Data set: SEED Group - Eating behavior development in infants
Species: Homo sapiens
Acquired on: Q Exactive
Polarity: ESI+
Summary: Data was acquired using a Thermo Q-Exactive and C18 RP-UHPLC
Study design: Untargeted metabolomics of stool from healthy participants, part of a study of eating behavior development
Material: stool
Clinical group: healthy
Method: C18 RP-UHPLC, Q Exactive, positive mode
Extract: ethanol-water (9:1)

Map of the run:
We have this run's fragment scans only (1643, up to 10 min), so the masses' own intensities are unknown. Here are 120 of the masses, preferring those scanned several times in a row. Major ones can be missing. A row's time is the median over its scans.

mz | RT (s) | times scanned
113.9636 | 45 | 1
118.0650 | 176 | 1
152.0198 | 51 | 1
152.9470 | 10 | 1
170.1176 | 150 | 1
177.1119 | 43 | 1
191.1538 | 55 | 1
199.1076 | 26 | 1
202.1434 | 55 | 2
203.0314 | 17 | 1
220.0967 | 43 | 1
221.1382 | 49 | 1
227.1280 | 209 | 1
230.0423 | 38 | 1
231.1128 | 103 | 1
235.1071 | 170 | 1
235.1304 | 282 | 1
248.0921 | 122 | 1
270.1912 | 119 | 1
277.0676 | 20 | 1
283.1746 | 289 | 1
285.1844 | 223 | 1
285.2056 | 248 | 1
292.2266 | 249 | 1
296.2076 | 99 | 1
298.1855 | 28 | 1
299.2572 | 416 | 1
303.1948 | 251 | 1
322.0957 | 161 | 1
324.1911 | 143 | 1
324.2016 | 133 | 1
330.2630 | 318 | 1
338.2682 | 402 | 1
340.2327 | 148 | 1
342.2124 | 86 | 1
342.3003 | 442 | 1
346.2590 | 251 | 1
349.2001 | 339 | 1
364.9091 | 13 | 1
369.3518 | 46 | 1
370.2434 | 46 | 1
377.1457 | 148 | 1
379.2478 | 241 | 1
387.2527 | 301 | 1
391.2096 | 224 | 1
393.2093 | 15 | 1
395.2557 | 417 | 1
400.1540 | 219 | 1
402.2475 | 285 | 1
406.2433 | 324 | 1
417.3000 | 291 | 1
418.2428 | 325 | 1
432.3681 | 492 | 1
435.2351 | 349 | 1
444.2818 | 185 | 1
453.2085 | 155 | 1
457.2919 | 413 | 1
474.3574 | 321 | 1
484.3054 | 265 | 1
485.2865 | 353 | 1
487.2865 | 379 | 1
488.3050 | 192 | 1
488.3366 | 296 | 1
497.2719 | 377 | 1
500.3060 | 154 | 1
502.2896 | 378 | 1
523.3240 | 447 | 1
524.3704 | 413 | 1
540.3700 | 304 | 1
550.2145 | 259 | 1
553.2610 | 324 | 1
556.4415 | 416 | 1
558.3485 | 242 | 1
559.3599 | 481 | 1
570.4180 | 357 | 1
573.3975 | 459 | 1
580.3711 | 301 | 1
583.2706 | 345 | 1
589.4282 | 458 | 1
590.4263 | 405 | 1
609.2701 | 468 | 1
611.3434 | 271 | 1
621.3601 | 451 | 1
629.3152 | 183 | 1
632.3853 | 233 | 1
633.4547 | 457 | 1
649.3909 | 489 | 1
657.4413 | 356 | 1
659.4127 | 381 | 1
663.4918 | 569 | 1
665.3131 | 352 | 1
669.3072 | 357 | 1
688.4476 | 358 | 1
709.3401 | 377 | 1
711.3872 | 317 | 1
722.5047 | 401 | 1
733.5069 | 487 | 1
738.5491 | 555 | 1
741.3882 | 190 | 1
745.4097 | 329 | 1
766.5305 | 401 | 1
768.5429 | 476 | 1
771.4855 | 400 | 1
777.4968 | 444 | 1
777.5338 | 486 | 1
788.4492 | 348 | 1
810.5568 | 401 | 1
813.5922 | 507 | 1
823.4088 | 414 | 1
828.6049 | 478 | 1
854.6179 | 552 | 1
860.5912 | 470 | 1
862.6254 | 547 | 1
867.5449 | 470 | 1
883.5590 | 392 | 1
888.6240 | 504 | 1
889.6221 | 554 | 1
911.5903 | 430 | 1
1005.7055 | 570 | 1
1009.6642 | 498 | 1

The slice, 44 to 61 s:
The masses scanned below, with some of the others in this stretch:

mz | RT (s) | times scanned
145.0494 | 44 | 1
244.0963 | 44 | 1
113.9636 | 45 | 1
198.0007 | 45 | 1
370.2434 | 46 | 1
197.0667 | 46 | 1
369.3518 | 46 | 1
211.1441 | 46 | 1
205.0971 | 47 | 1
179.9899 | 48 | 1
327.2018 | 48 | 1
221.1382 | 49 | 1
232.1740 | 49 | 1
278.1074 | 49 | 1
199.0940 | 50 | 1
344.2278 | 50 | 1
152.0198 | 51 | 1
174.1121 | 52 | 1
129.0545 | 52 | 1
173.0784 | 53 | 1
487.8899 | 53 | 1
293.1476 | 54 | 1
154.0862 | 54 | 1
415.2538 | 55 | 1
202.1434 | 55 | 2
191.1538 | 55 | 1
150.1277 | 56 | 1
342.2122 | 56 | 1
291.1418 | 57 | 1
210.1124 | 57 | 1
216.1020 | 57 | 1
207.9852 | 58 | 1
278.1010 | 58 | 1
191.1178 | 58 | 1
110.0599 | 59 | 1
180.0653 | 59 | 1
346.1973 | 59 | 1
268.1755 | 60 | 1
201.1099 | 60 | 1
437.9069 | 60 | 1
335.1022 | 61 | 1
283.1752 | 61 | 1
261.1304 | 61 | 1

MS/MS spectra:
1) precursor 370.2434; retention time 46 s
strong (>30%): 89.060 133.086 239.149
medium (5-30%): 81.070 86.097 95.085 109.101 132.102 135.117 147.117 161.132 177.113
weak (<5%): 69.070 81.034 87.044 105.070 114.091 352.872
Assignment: Tentative composition C17H32N5O4+. This ion alone may not settle the call. Estimated probability 0.70.
Annotated peaks:
  81.034 = C5H5O+
  81.070 = C6H9+
  86.097 = C5H12N+
  95.085 = C7H11+
  105.070 = C8H9+
  109.101 = C8H13+
  114.091 = C6H12NO+
  132.102 = C6H14NO2+
  135.117 = C10H15+
  147.117 = C11H15+
  161.132 = C12H17+
  239.149 = C11H19N4O2+

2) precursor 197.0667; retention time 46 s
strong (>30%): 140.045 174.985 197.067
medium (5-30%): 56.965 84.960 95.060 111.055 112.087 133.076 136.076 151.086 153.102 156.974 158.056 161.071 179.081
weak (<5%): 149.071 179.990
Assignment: Tentative composition C7H9N4O3+.

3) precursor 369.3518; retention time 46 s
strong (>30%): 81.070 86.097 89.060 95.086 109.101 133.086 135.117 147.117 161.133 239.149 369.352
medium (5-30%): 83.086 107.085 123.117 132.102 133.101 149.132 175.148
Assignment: By mass alone: 161.133 C12H17+, 149.132 C11H17+, 147.117 C11H15+, 135.117 C10H15+, 123.117 C9H15+, 109.101 C8H13+, 107.085 C8H11+, 95.086 C7H11+, 89.060 C4H9O2+, 86.097 C5H12N+, 83.086 C6H11+, 81.070 C6H9+. Formula: undetermined. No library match.

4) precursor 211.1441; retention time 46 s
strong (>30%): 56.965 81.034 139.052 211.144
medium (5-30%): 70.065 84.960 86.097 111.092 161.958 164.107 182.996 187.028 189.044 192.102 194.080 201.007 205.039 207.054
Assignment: Likely formula C11H15NO2 ([M+NH4]+, ion C11H19N2O2+).

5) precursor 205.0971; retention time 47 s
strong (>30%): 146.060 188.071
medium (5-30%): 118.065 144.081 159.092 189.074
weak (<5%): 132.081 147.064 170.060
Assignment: Tryptophan, C11H12N2O2, [M+H]+, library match (level 2). SMILES NC(Cc1c[nH]c2ccccc12)C(=O)O The spectrum does not separate it from O=C(O)CNCc1c[nH]c2ccccc12.
Annotated peaks:
  118.065 = C8H8N+ loss of C3H5NO2
  132.081 = C9H10N+ loss of C2H3NO2
  144.081 = C10H10N+ loss of CH3NO2
  146.060 = C9H8NO+ loss of C2H5NO
  159.092 = C10H11N2+ loss of CH2O2
  170.060 = C11H8NO+ loss of H2O + NH3
  188.071 = C11H10NO2+ loss of NH3

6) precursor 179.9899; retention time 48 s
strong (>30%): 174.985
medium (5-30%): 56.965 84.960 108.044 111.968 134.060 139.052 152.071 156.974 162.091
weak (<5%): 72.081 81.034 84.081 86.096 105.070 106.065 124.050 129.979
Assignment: Likely inorganic or metal-containing ion. A better scan would help confirm this. Estimated probability 0.77.

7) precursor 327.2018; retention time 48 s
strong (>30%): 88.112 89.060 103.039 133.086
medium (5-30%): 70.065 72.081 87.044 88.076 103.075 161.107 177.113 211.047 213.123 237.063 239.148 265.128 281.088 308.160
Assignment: By mass alone: 161.107 C10H13N2+, 103.039 C4H7O3+, 89.060 C4H9O2+, 88.112 C5H14N+, 88.076 C4H10NO+, 87.044 C4H7O2+, 72.081 C4H10N+, 70.065 C4H8N+. Formula: undetermined. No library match.

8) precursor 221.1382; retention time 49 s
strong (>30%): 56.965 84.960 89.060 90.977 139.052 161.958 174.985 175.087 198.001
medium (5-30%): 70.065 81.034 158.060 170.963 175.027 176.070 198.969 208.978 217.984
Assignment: By mass alone: 89.060 C4H9O2+, 70.065 C4H8N+. Formula: undetermined. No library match.

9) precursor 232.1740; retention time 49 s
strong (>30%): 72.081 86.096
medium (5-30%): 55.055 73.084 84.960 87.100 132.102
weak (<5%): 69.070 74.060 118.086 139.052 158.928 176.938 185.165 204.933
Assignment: Likely formula C11H22N2O3 ([M+H]+, ion C11H23N2O3+). The selected precursor is its M+1 isotope peak. Estimated probability 0.90.

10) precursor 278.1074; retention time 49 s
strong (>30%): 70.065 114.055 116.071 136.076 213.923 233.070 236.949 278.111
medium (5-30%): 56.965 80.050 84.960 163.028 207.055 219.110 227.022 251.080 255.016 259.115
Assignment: By mass alone: 116.071 C5H10NO2+, 114.055 C5H8NO2+, 80.050 C5H6N+, 70.065 C4H8N+. Formula: undetermined. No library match.

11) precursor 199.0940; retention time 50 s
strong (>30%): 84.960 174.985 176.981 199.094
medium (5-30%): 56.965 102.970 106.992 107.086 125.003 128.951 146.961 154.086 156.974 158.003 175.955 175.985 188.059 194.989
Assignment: Tentative composition C8H16NaO4+. This ion alone may not settle the call. Some main peaks are unassigned, so the spectrum may be mixed.

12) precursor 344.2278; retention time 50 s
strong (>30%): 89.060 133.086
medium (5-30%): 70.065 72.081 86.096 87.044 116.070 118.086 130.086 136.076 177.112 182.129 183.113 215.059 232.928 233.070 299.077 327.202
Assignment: Tentative composition C14H34NO8+. Estimated probability 0.89. Class: Organooxygen compounds.
Annotated peaks:
  87.044 = C4H7O2+
  89.060 = C4H9O2+
  177.112 = C8H17O4+
  327.202 = C14H31O8+ loss of NH3

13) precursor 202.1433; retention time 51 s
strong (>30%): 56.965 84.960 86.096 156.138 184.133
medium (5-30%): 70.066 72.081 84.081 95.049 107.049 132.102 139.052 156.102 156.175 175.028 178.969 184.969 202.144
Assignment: Likely formula C10H19NO3 ([M+H]+, ion C10H20NO3+). Estimated probability 0.90. Class: Carboxylic acids and derivatives.
Annotated peaks:
  70.066 = C4H8N+
  72.081 = C4H10N+
  84.081 = C5H10N+
  86.096 = C5H12N+
  95.049 = C6H7O+
  107.049 = C7H7O+
  132.102 = C6H14NO2+ loss of C4H6O
  156.102 = C8H14NO2+ loss of C2H6O
  156.138 = C9H18NO+ loss of CH2O2
  184.133 = C10H18NO2+ loss of H2O
  202.144 = precursor

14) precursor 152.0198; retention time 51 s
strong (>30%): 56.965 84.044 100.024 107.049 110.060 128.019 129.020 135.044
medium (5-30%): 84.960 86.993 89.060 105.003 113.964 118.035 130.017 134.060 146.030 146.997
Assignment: Formula: undetermined. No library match.

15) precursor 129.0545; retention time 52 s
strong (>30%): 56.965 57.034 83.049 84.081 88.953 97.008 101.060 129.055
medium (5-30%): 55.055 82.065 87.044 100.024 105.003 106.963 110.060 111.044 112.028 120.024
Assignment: Precursor loses H2O to 111.044, CO to 101.060, CH2O2 to 83.049, C2H2O3 to 55.055. By mass alone: 87.044 C4H7O2+, 57.034 C3H5O+, 55.055 C4H7+. Formula: undetermined. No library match.

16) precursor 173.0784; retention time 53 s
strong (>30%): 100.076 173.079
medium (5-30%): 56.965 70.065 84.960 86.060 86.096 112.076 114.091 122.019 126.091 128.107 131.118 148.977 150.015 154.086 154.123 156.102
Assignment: By mass alone: 70.065 C4H8N+. Formula: undetermined. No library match.

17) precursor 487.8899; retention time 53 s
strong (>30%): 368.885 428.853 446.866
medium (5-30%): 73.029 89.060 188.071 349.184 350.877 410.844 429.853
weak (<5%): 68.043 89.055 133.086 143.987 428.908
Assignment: Likely inorganic or metal-containing ion. Estimated probability 0.80.

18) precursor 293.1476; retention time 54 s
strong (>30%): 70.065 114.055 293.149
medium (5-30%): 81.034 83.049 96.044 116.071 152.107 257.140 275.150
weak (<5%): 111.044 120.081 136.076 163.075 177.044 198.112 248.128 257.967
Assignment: By mass alone: 120.081 C8H10N+, 116.071 C5H10NO2+, 114.055 C5H8NO2+, 81.034 C5H5O+, 70.065 C4H8N+. Formula: undetermined. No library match.

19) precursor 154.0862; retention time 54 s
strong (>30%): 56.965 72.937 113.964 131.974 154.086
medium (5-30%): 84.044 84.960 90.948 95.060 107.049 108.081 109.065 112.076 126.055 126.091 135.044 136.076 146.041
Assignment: The ion is C8H12NO2+. A better scan would help confirm this. Some main peaks are unassigned, so the spectrum may be mixed.

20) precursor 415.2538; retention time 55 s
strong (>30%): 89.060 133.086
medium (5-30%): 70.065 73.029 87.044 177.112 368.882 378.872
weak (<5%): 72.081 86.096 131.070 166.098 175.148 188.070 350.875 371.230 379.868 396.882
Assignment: Likely Nonaethylene glycol, OCCOCCOCCOCCOCCOCCOCCOCCOCCO or a close isomer (C18H38O10, [M+H]+). Estimated probability 0.77. Class: Organooxygen compounds.
Annotated peaks:
  73.029 = C3H5O2+
  87.044 = C4H7O2+
  89.060 = C4H9O2+
  177.112 = C8H17O4+
Chance of each structure for C18H38O10 [M+H]+:
  42% Nonaethylene glycol, OCCOCCOCCOCCOCCOCCOCCOCCOCCO
  58% not listed

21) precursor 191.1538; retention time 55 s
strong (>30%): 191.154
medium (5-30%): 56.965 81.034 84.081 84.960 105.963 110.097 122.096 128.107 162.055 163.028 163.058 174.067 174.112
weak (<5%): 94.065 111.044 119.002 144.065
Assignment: Tentative composition C12H19N2+. The call may need more than this one scan.

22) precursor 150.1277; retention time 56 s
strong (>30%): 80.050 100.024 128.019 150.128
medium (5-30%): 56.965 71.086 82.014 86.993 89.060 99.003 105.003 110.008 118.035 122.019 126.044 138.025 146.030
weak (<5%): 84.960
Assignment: Tentative composition C10H16N+. Some main peaks are unassigned, so the spectrum may be mixed.

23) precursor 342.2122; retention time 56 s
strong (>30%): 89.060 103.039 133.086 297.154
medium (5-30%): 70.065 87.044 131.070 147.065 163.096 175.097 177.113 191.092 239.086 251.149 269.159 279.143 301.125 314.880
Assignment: [M+NH4]+ of C14H28O8; a weak lead is CCOC(=O)COCCOCCOCCOCCOCCO or something close to it. Estimated probability 0.51.
Annotated peaks:
  87.044 = C4H7O2+
  89.060 = C4H9O2+
  103.039 = C4H7O3+
  131.070 = C6H11O3+
  147.065 = C6H11O4+
  163.096 = C7H15O4+
  175.097 = C8H15O4+
  177.113 = C8H17O4+
  251.149 = C11H23O6+ loss of C3H9NO2
  269.159 = C11H25O7+ loss of C3H7NO
  279.143 = C12H23O7+
  297.154 = C12H25O8+ loss of C2H7N
Chance of each structure for C14H28O8 [M+NH4]+:
  42% CCOC(=O)COCCOCCOCCOCCOCCO
  58% not listed

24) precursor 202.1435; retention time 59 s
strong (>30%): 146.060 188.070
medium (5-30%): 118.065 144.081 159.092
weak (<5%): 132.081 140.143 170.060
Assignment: The ion is C10H20NO3+. A better scan would help confirm this. Some main peaks are unassigned, so the spectrum may be mixed.

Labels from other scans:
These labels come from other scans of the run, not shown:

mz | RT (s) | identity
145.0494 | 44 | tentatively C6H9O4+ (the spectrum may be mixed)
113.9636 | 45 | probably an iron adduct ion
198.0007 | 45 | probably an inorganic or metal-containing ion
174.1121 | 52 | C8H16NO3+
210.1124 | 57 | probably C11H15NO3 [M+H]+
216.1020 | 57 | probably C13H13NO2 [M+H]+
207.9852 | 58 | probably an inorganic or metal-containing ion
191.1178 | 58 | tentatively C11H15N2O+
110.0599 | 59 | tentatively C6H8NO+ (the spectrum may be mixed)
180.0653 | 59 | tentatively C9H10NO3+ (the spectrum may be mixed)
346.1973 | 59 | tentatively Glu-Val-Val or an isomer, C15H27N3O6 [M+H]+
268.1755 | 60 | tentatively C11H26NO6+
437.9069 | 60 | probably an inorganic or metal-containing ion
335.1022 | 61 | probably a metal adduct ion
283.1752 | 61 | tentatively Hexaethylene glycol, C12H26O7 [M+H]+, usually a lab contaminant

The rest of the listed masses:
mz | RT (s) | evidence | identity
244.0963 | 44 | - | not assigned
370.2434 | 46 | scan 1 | tentatively C17H32N5O4+
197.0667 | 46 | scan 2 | tentatively C7H9N4O3+
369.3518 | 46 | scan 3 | not assigned
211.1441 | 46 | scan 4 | probably C11H15NO2 [M+NH4]+
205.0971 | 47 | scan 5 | putatively Tryptophan or an isomer, C11H12N2O2 [M+H]+
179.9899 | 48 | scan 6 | probably an inorganic or metal-containing ion
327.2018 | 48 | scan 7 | not assigned
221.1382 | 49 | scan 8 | not assigned
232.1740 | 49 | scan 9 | perhaps an isotope peak of C11H23N2O3+
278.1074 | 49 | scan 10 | not assigned
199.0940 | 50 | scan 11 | tentatively C8H16NaO4+ (the spectrum may be mixed)
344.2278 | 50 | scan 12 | tentatively C14H34NO8+
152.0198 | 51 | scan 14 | not assigned
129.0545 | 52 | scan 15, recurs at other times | not assigned (perhaps background, or a peak's tail)
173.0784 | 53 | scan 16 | not assigned
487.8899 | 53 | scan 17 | probably an inorganic or metal-containing ion
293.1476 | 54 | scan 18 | not assigned
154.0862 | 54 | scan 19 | probably C8H12NO2+ (the spectrum may be mixed)
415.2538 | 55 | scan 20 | likely Nonaethylene glycol or an isomer, C18H38O10 [M+H]+, usually a lab contaminant
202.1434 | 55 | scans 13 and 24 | probably C10H19NO3 [M+H]+
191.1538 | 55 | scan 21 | tentatively C12H19N2+
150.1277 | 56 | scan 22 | tentatively C10H16N+ (the spectrum may be mixed)
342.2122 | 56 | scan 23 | tentatively CCOC(=O)COCCOCCOCCOCCOCCO or an isomer, C14H28O8 [M+NH4]+, usually a lab contaminant
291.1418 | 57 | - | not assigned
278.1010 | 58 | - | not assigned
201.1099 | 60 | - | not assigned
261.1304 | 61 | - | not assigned